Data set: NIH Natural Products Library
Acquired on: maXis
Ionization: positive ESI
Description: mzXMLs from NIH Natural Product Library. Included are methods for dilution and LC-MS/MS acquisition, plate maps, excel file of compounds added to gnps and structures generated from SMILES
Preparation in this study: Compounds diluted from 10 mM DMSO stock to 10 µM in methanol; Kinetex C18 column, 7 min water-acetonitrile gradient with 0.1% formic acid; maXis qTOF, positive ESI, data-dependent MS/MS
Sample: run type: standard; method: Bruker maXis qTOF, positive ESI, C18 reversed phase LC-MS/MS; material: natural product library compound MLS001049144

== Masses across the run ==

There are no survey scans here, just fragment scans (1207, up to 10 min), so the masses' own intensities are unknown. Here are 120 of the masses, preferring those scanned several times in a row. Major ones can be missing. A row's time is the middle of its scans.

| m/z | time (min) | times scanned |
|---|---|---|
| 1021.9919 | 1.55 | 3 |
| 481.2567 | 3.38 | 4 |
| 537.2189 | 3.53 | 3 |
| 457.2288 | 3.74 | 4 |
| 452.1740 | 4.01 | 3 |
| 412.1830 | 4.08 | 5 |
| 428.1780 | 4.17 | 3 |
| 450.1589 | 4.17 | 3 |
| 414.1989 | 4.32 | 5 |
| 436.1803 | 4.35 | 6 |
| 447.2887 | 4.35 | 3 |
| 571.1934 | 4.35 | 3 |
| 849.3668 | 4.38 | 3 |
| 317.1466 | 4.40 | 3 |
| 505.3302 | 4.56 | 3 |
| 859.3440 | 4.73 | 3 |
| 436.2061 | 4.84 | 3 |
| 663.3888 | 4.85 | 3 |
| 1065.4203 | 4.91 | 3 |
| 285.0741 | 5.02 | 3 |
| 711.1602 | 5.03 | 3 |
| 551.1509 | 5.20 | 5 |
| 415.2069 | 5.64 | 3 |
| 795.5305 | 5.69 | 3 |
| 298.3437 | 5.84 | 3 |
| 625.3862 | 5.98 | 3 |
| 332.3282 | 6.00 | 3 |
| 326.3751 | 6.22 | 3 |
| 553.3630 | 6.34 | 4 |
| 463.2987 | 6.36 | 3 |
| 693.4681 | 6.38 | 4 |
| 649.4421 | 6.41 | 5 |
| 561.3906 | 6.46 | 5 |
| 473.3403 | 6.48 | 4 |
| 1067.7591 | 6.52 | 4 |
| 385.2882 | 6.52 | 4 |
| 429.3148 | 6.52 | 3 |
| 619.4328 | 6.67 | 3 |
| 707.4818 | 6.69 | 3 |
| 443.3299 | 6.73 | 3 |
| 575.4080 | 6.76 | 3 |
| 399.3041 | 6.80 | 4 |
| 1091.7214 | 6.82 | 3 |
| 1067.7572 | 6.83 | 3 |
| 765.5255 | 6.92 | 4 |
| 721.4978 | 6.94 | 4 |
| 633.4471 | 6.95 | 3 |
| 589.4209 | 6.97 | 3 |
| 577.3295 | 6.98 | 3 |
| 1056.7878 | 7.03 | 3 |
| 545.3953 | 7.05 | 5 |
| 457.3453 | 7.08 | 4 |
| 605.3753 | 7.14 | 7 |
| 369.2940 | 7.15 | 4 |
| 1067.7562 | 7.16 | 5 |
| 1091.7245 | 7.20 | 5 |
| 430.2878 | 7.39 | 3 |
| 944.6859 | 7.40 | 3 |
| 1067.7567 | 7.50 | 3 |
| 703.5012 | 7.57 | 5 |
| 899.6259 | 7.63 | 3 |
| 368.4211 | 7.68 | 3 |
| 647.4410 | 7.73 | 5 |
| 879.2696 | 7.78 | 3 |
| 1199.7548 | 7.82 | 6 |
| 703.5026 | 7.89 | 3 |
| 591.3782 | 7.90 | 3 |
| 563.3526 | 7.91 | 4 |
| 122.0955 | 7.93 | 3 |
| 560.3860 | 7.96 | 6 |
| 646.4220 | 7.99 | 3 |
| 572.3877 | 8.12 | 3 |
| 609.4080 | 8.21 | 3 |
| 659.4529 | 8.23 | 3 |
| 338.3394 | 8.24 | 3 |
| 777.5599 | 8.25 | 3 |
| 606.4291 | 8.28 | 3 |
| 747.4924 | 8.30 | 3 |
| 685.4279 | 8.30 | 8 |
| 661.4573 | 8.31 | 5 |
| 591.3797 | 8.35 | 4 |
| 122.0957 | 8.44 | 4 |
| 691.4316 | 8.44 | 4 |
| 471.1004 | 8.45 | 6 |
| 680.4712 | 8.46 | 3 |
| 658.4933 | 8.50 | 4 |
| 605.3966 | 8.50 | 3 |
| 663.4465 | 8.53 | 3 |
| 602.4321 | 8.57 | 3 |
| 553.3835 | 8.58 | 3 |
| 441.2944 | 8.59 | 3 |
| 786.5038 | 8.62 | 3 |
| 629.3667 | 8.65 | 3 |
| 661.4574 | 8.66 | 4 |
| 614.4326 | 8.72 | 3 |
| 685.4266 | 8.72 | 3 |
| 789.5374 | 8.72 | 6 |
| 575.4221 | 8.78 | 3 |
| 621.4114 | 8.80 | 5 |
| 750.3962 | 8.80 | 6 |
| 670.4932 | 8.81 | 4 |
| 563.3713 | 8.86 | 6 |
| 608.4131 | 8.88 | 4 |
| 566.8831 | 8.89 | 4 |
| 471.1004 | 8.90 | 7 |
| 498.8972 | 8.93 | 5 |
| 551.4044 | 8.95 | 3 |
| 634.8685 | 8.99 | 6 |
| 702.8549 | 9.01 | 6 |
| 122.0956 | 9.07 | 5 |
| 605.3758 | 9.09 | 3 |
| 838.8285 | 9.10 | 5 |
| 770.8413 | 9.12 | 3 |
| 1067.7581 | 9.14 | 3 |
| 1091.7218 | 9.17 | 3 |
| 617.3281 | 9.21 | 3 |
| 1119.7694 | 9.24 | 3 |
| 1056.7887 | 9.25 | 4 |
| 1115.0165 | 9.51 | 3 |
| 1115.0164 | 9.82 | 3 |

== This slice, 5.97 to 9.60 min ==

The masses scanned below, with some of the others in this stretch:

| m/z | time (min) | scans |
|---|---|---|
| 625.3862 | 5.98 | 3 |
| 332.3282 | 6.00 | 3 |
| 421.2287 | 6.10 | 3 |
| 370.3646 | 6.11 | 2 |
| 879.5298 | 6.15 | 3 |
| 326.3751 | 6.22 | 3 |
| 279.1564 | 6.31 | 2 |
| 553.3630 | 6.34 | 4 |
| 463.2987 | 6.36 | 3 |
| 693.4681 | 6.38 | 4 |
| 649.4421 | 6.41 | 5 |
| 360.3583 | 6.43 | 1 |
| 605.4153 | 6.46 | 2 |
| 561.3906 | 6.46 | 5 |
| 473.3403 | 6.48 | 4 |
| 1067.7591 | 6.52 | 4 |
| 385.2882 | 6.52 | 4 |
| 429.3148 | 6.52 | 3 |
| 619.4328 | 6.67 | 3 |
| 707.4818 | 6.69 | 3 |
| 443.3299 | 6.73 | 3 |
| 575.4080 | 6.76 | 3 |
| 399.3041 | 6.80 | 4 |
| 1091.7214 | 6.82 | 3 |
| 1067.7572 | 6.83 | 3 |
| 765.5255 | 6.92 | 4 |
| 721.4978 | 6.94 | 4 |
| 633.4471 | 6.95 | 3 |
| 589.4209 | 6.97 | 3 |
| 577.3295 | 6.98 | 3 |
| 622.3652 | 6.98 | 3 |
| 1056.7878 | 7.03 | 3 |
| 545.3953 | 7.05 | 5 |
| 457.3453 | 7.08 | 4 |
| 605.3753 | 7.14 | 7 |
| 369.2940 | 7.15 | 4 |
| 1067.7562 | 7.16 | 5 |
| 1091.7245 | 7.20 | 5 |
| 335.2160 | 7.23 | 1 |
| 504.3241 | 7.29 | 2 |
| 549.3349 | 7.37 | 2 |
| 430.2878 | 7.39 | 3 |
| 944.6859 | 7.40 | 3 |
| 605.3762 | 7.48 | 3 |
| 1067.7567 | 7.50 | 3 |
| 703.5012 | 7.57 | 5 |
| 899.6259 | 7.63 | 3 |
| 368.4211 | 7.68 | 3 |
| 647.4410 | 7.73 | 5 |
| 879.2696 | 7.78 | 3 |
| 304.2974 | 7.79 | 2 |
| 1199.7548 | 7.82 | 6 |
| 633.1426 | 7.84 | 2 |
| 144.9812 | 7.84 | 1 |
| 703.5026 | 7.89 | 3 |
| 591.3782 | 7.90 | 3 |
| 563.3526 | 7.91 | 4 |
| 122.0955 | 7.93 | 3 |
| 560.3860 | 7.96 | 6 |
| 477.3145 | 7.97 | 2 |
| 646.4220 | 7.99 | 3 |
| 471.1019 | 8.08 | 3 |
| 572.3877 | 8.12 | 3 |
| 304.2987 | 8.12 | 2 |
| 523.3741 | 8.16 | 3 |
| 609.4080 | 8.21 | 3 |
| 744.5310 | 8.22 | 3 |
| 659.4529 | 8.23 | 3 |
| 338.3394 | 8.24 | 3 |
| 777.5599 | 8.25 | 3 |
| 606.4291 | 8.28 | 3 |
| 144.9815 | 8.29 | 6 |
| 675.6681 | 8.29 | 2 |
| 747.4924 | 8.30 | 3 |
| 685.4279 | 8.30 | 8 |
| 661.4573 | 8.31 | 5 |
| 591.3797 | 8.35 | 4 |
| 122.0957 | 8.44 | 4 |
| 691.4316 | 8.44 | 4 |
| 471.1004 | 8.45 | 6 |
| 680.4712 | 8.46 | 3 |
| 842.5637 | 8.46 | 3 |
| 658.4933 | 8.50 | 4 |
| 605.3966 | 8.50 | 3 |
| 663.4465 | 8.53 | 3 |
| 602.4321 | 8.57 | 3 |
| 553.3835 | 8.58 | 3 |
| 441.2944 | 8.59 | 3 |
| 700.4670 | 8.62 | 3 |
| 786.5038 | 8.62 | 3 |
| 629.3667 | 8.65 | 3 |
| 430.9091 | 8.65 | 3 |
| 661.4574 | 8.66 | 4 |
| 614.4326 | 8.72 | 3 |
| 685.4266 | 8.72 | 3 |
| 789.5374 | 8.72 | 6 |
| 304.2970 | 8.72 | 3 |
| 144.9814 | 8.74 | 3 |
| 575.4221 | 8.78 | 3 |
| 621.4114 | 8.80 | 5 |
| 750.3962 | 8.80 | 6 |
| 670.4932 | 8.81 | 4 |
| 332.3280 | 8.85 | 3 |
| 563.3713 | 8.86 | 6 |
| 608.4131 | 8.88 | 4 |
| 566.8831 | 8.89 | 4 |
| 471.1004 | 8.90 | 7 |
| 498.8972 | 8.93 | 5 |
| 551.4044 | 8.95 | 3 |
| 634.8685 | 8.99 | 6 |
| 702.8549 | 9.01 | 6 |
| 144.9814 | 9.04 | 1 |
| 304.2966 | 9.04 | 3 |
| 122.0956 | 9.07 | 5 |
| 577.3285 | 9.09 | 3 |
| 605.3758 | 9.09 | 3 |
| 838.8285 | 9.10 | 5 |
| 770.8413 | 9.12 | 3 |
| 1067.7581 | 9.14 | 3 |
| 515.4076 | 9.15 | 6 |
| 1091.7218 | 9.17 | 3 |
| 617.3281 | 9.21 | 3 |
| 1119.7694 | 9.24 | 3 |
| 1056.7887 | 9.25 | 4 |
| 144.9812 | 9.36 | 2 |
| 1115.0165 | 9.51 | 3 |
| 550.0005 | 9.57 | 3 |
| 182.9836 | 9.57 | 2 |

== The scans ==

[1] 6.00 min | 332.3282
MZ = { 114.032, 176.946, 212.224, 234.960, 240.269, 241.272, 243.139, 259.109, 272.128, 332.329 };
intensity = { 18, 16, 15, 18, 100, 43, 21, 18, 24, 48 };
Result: [M]+ of C23H42N; a weak lead is Benzyl-dimethyl-tetradecylammonium, CCCCCCCCCCCCCC[N+](C)(C)Cc1ccccc1 or something close to it. Some main peaks are unassigned, so the spectrum may be mixed.

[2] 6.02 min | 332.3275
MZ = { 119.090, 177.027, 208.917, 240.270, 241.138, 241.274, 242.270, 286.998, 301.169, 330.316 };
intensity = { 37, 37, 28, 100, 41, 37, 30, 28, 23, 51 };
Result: Ion formula C23H42N+; adduct and structure open. This scan alone may not settle the call.

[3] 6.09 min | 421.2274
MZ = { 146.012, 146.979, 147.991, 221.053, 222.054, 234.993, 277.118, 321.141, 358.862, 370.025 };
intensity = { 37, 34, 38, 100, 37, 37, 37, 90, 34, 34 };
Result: Best ion formula, uncertain: C18H39NaO7P+.

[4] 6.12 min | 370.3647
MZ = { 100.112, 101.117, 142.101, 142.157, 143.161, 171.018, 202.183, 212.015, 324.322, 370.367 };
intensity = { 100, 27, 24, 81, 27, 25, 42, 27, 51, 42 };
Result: Best ion formula, uncertain: C23H48NO2+. This scan alone may not settle the call. Some main peaks are unassigned, so the spectrum may be mixed.

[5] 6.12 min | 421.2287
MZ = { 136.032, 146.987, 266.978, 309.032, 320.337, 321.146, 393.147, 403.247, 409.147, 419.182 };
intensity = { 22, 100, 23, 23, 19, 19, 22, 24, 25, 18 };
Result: Best ion formula, uncertain: C18H39NaO7P+. This scan alone may not settle the call. Some main peaks are unassigned, so the spectrum may be mixed.

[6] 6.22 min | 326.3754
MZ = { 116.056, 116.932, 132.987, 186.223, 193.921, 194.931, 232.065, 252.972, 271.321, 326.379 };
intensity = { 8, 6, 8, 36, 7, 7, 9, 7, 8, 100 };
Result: [M]+ of C22H48N; a weak lead is Didecyl-dimethylammonium, CCCCCCCCCC[N+](C)(C)CCCCCCCCCC or something close to it.

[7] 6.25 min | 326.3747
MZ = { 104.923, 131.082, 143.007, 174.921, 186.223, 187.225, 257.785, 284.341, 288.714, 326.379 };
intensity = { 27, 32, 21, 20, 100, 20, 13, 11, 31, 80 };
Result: Best ion formula, uncertain: C22H48N+. This scan alone may not settle the call.

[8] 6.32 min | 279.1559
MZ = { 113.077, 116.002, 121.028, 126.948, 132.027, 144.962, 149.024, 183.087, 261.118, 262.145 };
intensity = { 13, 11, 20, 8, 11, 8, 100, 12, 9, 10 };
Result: C16H23O4+; most likely C16H22O4 as [M+H]+. No structure assigned. Likely class: Benzene and substituted derivatives. This scan alone may not settle the call.
Chance of each structure for C16H22O4 [M+H]+: Diisobutyl phthalate, CC(C)COC(=O)c1ccccc1C(=O)OCC(C)C (15%) | Octyl hydrogen phthalate, CCCCCCCCOC(=O)c1ccccc1C(=O)O (9%) | Dibutyl phthalate, CCCCOC(=O)c1ccccc1C(=O)OCCCC (6%) | Butyl isobutyl phthalate, CCCCOC(=O)c1ccccc1C(=O)OCC(C)C (3%) | none of these (67%)
Peak assignments: 121.028: C7H5O2+ (loss of C9H18O2) | 149.024: C8H5O3+ (loss of C8H18O)

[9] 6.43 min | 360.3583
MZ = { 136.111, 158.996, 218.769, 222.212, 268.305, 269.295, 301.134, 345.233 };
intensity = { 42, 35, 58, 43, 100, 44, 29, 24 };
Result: Best ion formula, uncertain: C25H46N+. Some main peaks are unassigned, so the spectrum may be mixed.

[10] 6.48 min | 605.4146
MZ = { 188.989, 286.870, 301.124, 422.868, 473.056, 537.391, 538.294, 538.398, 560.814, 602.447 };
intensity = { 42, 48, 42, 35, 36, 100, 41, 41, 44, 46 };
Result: Best ion formula, uncertain: C30H62NaO10+. This ion alone may not settle the call. Some main peaks are unassigned, so the spectrum may be mixed.

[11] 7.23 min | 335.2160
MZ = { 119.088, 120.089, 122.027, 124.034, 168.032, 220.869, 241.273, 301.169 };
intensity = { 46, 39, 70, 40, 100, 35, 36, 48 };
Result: Ion formula C18H32NaO4+; adduct and structure open. This ion alone may not settle the call. Some main peaks are unassigned, so the spectrum may be mixed.

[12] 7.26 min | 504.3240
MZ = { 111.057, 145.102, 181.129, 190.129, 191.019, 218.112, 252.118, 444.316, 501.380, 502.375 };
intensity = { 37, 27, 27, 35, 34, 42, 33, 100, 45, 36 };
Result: By mass alone: 111.057 C5H7N2O+. No confident formula. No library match.

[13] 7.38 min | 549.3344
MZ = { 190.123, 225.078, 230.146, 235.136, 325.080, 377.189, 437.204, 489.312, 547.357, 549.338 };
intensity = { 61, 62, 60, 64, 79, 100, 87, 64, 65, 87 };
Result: Precursor loses C2H4O2 to 489.312. No confident formula. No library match.

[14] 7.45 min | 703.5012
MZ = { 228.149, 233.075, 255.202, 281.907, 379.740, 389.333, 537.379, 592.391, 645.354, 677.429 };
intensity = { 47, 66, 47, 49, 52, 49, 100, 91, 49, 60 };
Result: No confident formula. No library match.

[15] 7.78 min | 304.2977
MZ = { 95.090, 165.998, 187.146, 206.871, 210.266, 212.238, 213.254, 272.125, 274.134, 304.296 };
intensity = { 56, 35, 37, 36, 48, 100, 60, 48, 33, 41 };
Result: [M]+ of C21H38N; a weak lead is Benzododecinium, CCCCCCCCCCCC[N+](C)(C)Cc1ccccc1 or something close to it. Some main peaks are unassigned, so the spectrum may be mixed.

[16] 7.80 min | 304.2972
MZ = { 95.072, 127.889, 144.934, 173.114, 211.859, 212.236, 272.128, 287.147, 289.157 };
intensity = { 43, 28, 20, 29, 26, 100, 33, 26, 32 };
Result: [M]+ of C21H38N; a weak lead is Benzododecinium, CCCCCCCCCCCC[N+](C)(C)Cc1ccccc1 or something close to it. Some main peaks are unassigned, so the spectrum may be mixed.

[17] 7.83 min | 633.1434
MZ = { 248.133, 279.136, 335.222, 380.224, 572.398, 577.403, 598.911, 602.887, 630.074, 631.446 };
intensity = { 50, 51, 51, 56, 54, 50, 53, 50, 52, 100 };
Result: Best ion formula, uncertain: C27H30NaO16+. This scan alone may not settle the call. Some main peaks are unassigned, so the spectrum may be mixed.

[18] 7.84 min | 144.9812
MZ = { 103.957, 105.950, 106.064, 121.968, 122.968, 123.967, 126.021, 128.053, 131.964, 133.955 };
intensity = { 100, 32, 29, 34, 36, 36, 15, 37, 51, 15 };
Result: Best ion formula, uncertain: C5H2N2NaS+. This scan alone may not settle the call. Some main peaks are unassigned, so the spectrum may be mixed.

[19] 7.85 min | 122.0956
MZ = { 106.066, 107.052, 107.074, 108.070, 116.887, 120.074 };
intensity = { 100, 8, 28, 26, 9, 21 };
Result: Formula candidates: C8H12N+ 0.66. The first would be C8H11N as [M+H]+. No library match.

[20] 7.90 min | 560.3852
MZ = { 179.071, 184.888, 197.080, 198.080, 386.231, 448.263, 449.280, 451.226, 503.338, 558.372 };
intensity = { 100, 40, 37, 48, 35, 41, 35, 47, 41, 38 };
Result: C31H55NNaO6+; most likely C31H55NO6 as [M+Na]+. No structure assigned. This scan alone may not settle the call.
Peak assignments: 179.071: C10H11O3+ | 386.231: C21H33NNaO4+ (loss of C10H22O2) | 448.263: C23H39NNaO6+ (loss of C8H16) | 503.338: C28H48NaO6+ (loss of C3H7N)

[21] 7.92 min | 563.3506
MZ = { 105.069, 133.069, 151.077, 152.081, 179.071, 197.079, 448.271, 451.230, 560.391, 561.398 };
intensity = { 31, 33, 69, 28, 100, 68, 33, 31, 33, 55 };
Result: No confident formula. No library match.

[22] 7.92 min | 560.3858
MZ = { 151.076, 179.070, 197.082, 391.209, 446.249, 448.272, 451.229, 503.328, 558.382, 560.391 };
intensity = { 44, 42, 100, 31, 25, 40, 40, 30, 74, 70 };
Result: C31H55NNaO6+; most likely C31H55NO6 as [M+Na]+. No structure assigned. This scan alone may not settle the call.
Peak assignments: 151.076: C9H11O2+ | 197.082: C10H13O4+ | 391.209: C20H32NaO6+ (loss of C11H23N) | 446.249: C23H37NNaO6+ (loss of C8H18) | 448.272: C23H39NNaO6+ (loss of C8H16) | 560.391: C31H55NNaO6+ (precursor)

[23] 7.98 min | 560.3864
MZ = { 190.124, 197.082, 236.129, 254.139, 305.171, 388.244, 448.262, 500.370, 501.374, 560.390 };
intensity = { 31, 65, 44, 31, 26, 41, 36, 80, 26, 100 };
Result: C31H55NNaO6+; most likely C31H55NO6 as [M+Na]+. No structure assigned.
Peak assignments: 190.124: C12H16NO+ | 197.082: C10H13O4+ | 305.171: C16H26NaO4+ | 388.244: C21H35NNaO4+ (loss of C10H20O2) | 500.370: C29H51NNaO4+ (loss of C2H4O2) | 560.390: C31H55NNaO6+ (precursor)

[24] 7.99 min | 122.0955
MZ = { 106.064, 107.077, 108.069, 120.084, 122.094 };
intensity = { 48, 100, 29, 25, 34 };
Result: Ion formula C8H12N+; adduct and structure open. This scan alone may not settle the call. Some main peaks are unassigned, so the spectrum may be mixed.

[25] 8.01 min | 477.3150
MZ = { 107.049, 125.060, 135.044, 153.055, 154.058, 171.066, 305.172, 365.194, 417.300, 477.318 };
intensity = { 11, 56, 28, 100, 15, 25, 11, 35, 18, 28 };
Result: C26H46NaO6+; most likely C26H46O6 as [M+Na]+. No structure assigned.
Chance of each structure for C26H46O6 [M+Na]+: CCCCC(CC)COC(=O)C1CCC(OC(C)=O)CC1C(=O)OCC(CC)CCCC (in silico) (6%) | CCCCC(CC)COC(=O)C1CC(OC(C)=O)CC(C(=O)OCC(CC)CCCC)C1 (in silico) (4%) | none of these (90%)
Peak assignments: 107.049: C7H7O+ | 125.060: C7H9O2+ | 135.044: C8H7O2+ | 153.055: C8H9O3+ | 171.066: C8H11O4+ | 305.172: C16H26NaO4+ (loss of C10H20O2) | 365.194: C18H30NaO6+ (loss of C8H16) | 477.318: C26H46NaO6+ (precursor)

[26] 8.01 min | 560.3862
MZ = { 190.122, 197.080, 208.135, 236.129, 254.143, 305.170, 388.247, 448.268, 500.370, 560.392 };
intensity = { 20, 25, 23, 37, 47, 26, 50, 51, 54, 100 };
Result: C31H55NNaO6+; most likely C31H55NO6 as [M+Na]+. No structure assigned.
Peak assignments: 208.135: C12H18NO2+ | 305.170: C16H26NaO4+ | 388.247: C21H35NNaO4+ (loss of C10H20O2) | 448.268: C23H39NNaO6+ (loss of C8H16) | 500.370: C29H51NNaO4+ (loss of C2H4O2) | 560.392: C31H55NNaO6+ (precursor)

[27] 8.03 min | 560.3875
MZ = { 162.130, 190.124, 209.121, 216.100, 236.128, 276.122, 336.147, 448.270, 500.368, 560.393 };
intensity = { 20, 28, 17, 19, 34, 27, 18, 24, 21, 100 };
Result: C31H55NNaO6+; most likely C31H55NO6 as [M+Na]+. No structure assigned. This scan alone may not settle the call.
Peak assignments: 162.130: C11H16N+ | 190.124: C12H16NO+ | 336.147: C15H23NNaO6+ | 448.270: C23H39NNaO6+ (loss of C8H16) | 500.368: C29H51NNaO4+ (loss of C2H4O2) | 560.393: C31H55NNaO6+ (precursor)

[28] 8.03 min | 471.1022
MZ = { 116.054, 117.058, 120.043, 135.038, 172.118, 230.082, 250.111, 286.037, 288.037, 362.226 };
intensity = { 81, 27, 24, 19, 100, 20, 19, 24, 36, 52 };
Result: No confident formula. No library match.

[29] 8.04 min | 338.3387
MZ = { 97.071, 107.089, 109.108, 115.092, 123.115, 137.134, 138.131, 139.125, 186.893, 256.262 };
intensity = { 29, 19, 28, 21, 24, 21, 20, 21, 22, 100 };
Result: Best ion formula, uncertain: C22H44NO+. This scan alone may not settle the call. Some main peaks are unassigned, so the spectrum may be mixed.

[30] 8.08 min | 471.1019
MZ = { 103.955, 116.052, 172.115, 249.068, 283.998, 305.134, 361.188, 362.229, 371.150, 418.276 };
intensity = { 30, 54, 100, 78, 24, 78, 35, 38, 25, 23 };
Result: No confident formula. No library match.

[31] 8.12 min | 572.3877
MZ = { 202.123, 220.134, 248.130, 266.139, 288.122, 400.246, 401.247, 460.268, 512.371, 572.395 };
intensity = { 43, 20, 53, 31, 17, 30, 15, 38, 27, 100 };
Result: Precursor loses C2H4O2 to 512.371. Formula candidates: C29H54N3O8+ 0.11. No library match.

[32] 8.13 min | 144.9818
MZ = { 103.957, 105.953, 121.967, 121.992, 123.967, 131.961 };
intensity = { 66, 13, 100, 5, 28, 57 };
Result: Likely inorganic or metal-containing ion.

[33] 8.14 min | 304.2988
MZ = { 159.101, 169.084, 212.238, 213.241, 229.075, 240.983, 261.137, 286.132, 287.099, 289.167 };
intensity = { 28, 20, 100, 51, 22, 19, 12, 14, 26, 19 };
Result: Best ion formula, uncertain: C21H38N+. Some main peaks are unassigned, so the spectrum may be mixed.

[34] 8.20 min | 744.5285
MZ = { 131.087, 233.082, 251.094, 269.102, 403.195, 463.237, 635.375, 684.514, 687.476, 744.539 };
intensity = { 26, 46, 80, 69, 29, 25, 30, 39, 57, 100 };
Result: Precursor loses C2H4O2 to 684.514. No confident formula. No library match.

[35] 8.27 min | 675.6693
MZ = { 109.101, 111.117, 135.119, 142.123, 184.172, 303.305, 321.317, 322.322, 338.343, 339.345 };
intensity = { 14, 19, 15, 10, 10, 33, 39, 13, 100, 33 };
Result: Ion formula C44H87N2O2+; adduct and structure open.
Peak assignments: 109.101: C8H13+ | 111.117: C8H15+ | 135.119: C10H15+ | 142.123: C8H16NO+ | 184.172: C11H22NO+ | 321.317: C22H41O+ | 338.343: C22H44NO+

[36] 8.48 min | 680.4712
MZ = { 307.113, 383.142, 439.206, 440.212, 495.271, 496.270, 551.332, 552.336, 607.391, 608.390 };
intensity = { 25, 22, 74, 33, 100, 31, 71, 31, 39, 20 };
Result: Ion formula C42H67NO4P+; adduct and structure open. Likely class: Organic phosphoric acids and derivatives.
Peak assignments: 383.142: C22H24O4P+ | 439.206: C26H32O4P+ | 495.271: C30H40O4P+ (loss of C12H27N) | 551.332: C34H48O4P+ (loss of C8H19N) | 607.391: C38H56O4P+ (loss of C4H11N) | 608.390: C37H55NO4P+ (loss of C5H12)

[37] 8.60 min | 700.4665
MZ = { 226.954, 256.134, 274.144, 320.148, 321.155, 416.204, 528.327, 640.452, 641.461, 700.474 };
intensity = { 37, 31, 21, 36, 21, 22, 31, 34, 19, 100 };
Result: Precursor loses C2H4O2 to 640.452. No confident formula. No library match.

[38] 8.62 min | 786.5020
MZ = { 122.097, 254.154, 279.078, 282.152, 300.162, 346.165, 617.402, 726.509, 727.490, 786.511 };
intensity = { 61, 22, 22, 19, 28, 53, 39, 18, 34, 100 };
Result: By mass alone: 122.097 C8H12N+. No confident formula. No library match.

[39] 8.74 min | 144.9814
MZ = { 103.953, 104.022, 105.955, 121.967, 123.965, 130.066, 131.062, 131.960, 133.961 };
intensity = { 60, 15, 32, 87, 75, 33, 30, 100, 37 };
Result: Likely inorganic or metal-containing ion.

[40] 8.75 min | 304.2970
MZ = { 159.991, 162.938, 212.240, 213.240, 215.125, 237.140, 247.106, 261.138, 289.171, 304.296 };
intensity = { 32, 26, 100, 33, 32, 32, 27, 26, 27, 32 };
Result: Best ion formula, uncertain: C21H38N+. This scan alone may not settle the call. Some main peaks are unassigned, so the spectrum may be mixed.

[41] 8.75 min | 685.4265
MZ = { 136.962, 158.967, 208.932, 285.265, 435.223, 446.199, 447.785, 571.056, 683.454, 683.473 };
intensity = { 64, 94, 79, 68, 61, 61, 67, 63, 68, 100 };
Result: Best ion formula, uncertain: C42H63NaO4P+. This ion alone may not settle the call.

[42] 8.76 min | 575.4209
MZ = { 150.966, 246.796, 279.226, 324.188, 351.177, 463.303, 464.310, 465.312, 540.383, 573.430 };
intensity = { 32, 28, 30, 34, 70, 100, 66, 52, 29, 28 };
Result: Precursor loses H2O + NH3 to 540.383. No confident formula. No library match.

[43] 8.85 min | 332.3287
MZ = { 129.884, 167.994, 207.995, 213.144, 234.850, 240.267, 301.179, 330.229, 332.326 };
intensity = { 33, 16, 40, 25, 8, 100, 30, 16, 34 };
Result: [M]+ of C23H42N; a weak lead is Benzyl-dimethyl-tetradecylammonium, CCCCCCCCCCCCCC[N+](C)(C)Cc1ccccc1 or something close to it.

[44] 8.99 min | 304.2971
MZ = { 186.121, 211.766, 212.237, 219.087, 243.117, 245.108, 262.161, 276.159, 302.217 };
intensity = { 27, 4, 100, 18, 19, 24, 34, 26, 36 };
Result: Best ion formula, uncertain: C21H38N+. This scan alone may not settle the call.

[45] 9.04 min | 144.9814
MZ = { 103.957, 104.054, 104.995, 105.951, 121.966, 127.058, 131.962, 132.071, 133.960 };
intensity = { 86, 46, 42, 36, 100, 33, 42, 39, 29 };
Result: Best ion formula, uncertain: C5H2N2NaS+. This scan alone may not settle the call. Some main peaks are unassigned, so the spectrum may be mixed.

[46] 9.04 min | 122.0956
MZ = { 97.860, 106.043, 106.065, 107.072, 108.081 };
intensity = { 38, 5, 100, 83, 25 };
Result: [M+H]+ of C8H11N; a weak lead is N,N-Dimethylaniline, CN(C)c1ccccc1 or something close to it.
Chance of each structure for C8H11N [M+H]+: N,N-Dimethylaniline, CN(C)c1ccccc1 (49%) | none of these (51%)
Peak assignments: 106.065: C7H8N+ (loss of CH4) | 108.081: C7H10N+ (loss of CH2)

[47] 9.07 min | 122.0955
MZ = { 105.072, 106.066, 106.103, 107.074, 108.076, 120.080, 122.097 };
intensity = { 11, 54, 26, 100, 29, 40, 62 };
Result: Tentatively N,N-Dimethylaniline, CN(C)c1ccccc1 (C8H11N, [M+H]+). Likely class: Pyridines and derivatives.
Chance of each structure for C8H11N [M+H]+: N,N-Dimethylaniline, CN(C)c1ccccc1 (58%) | 2,4,6-Trimethylpyridine, Cc1cc(C)nc(C)c1 (5%) | none of these (37%)
Peak assignments: 105.072: C8H9+ (loss of NH3) | 106.066: C7H8N+ (loss of CH4) | 122.097: C8H12N+ (precursor)

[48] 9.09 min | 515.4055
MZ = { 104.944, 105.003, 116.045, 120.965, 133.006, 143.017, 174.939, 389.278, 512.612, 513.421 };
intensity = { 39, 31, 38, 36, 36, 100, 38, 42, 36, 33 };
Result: Best ion formula, uncertain: C30H59O4S+. This scan alone may not settle the call. Some main peaks are unassigned, so the spectrum may be mixed.

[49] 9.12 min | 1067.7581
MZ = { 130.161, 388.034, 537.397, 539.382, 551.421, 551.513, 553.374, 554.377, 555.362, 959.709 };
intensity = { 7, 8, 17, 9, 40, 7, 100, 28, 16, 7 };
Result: By mass alone: 130.161 C8H20N+. No confident formula. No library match.

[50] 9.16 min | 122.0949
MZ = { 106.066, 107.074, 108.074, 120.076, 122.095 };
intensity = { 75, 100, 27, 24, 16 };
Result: Tentatively N,N-Dimethylaniline, CN(C)c1ccccc1 (C8H11N, [M+H]+). Likely class: Pyridines and derivatives.
Chance of each structure for C8H11N [M+H]+: N,N-Dimethylaniline, CN(C)c1ccccc1 (59%) | 2,4,6-Trimethylpyridine, Cc1cc(C)nc(C)c1 (5%) | none of these (36%)
Peak assignments: 106.066: C7H8N+ (loss of CH4) | 122.095: C8H12N+ (precursor)

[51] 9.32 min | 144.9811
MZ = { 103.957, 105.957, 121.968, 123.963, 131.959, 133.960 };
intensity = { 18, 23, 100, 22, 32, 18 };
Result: Likely inorganic or metal-containing ion.

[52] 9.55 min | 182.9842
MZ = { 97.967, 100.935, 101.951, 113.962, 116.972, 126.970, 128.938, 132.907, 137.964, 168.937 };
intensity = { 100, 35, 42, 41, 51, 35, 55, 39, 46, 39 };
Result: Likely inorganic or metal-containing ion. This scan alone may not settle the call.

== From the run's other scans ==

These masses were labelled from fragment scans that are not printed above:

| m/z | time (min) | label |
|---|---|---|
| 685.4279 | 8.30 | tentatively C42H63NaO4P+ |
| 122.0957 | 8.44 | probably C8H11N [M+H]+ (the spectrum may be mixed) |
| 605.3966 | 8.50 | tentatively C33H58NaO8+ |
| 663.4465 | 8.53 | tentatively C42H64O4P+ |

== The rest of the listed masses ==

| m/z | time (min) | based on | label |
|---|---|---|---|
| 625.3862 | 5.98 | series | probably an ethoxylated polymer, one of a series 44.026 Da apart in neutral mass |
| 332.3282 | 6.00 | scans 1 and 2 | tentatively Benzyl-dimethyl-tetradecylammonium or an isomer, C23H42N [M]+ (the spectrum may be mixed), usually a lab contaminant |
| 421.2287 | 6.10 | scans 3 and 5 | tentatively C18H39NaO7P+ |
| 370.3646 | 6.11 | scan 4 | tentatively C23H48NO2+ (the spectrum may be mixed) |
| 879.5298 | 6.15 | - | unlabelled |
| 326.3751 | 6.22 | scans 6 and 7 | tentatively Didecyl-dimethylammonium or an isomer, C22H48N [M]+, usually a lab contaminant |
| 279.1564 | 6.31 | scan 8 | probably C16H22O4 [M+H]+ |
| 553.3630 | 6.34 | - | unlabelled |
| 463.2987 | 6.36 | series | probably an ethoxylated polymer, one of a series 44.026 Da apart in neutral mass |
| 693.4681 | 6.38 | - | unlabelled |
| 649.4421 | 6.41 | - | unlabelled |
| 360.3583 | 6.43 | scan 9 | tentatively C25H46N+ (the spectrum may be mixed) |
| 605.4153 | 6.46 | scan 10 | tentatively C30H62NaO10+ (the spectrum may be mixed) |
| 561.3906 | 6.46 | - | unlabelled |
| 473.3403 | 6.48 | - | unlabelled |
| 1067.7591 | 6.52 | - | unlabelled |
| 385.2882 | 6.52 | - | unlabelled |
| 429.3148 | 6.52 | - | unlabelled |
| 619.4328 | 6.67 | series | probably an ethoxylated polymer, one of a series 44.026 Da apart in neutral mass |
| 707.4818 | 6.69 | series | probably an ethoxylated polymer, one of a series 44.026 Da apart in neutral mass |
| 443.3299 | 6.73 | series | probably an ethoxylated polymer, one of a series 44.026 Da apart in neutral mass |
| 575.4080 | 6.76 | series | probably an ethoxylated polymer, one of a series 44.026 Da apart in neutral mass |
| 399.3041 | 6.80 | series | probably an ethoxylated polymer, one of a series 44.026 Da apart in neutral mass |
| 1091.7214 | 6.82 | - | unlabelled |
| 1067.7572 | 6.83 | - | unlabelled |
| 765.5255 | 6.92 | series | probably an ethoxylated polymer, one of a series 44.026 Da apart in neutral mass |
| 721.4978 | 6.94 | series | probably an ethoxylated polymer, one of a series 44.026 Da apart in neutral mass |
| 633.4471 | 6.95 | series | probably an ethoxylated polymer, one of a series 44.026 Da apart in neutral mass |
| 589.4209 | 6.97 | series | probably an ethoxylated polymer, one of a series 44.026 Da apart in neutral mass |
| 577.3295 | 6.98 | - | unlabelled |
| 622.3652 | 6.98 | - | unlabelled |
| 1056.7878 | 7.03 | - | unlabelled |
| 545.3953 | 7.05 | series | probably an ethoxylated polymer, one of a series 44.026 Da apart in neutral mass |
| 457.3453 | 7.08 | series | probably an ethoxylated polymer, one of a series 44.026 Da apart in neutral mass |
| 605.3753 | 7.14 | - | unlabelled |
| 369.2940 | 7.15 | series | probably an ethoxylated polymer, one of a series 44.026 Da apart in neutral mass |
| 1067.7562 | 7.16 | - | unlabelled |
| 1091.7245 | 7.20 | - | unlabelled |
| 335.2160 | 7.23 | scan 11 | probably C18H32NaO4+ (the spectrum may be mixed) |
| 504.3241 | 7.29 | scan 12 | unlabelled |
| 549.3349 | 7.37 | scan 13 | unlabelled |
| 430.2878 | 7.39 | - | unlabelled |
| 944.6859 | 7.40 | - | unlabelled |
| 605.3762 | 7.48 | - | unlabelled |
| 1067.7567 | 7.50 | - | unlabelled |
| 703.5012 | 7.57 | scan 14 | unlabelled |
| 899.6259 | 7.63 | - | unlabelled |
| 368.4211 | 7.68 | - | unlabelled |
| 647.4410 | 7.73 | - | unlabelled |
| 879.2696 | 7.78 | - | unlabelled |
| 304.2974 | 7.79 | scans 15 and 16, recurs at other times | tentatively Benzododecinium or an isomer, C21H38N [M]+ (the spectrum may be mixed), usually a lab contaminant (perhaps background, or a peak's tail) |
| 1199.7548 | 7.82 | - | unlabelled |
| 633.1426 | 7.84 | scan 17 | tentatively C27H30NaO16+ (the spectrum may be mixed) |
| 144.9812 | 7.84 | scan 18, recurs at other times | tentatively C5H2N2NaS+ (the spectrum may be mixed) (perhaps background, or a peak's tail) |
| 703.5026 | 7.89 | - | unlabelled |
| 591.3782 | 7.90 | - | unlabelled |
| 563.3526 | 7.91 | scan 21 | unlabelled |
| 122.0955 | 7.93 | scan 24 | probably C8H12N+ (the spectrum may be mixed) |
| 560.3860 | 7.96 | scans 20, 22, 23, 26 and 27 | probably C31H55NO6 [M+Na]+ |
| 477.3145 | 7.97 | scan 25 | probably C26H46O6 [M+Na]+ |
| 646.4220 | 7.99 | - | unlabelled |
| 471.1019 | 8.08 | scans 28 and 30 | unlabelled |
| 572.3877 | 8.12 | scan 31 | unlabelled |
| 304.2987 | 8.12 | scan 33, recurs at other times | tentatively C21H38N+ (the spectrum may be mixed) (perhaps background, or a peak's tail) |
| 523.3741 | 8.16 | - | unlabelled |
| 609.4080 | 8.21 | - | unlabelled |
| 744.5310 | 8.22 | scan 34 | unlabelled |
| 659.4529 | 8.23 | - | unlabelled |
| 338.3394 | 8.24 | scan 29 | tentatively C22H44NO+ (the spectrum may be mixed) |
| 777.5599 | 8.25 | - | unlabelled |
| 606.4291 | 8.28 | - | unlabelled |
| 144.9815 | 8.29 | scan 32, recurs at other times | probably an inorganic or metal-containing ion (perhaps background, or a peak's tail) |
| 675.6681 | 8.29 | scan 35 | C44H87N2O2+ |
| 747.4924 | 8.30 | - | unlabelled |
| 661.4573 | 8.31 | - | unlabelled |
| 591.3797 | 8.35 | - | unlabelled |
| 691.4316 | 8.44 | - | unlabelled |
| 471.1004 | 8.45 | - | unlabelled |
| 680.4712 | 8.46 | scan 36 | C42H67NO4P+ |
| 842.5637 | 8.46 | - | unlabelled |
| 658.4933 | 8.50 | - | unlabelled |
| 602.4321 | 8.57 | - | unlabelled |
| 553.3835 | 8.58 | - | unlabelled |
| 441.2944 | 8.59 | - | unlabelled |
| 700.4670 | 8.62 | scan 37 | unlabelled |
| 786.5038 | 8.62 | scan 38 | unlabelled |
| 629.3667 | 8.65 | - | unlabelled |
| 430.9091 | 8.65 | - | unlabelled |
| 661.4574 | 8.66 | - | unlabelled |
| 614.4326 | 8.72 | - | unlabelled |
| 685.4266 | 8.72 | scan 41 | tentatively C42H63NaO4P+ |
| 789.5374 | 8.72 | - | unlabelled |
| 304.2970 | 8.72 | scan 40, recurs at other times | tentatively C21H38N+ (the spectrum may be mixed) (perhaps background, or a peak's tail) |
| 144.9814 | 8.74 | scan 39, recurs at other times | probably an inorganic or metal-containing ion (perhaps background, or a peak's tail) |
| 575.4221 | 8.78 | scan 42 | unlabelled |
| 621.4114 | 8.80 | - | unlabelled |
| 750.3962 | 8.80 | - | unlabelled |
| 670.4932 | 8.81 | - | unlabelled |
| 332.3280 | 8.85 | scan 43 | tentatively Benzyl-dimethyl-tetradecylammonium or an isomer, C23H42N [M]+, usually a lab contaminant |
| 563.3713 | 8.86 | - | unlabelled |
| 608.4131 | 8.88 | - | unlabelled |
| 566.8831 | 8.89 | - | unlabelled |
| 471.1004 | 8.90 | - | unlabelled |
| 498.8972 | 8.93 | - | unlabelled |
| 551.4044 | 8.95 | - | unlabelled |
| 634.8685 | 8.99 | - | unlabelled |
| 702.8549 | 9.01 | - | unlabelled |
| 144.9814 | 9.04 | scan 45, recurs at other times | tentatively C5H2N2NaS+ (the spectrum may be mixed) (perhaps background, or a peak's tail) |
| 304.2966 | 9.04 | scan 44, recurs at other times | tentatively C21H38N+ (perhaps background, or a peak's tail) |
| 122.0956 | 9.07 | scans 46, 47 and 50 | tentatively N,N-Dimethylaniline or an isomer, C8H11N [M+H]+, usually a lab contaminant |
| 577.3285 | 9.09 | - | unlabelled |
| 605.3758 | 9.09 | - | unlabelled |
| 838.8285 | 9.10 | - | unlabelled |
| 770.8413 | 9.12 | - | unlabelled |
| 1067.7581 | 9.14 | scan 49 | unlabelled |
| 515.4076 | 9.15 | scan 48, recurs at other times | tentatively C30H59O4S+ (the spectrum may be mixed) (perhaps background, or a peak's tail) |
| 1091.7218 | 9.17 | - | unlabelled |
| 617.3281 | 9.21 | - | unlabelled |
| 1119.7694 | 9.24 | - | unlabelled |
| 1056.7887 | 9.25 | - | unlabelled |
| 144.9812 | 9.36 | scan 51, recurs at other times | probably an inorganic or metal-containing ion (perhaps background, or a peak's tail) |
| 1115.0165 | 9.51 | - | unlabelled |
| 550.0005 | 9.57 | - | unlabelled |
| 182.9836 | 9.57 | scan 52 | probably an inorganic or metal-containing ion |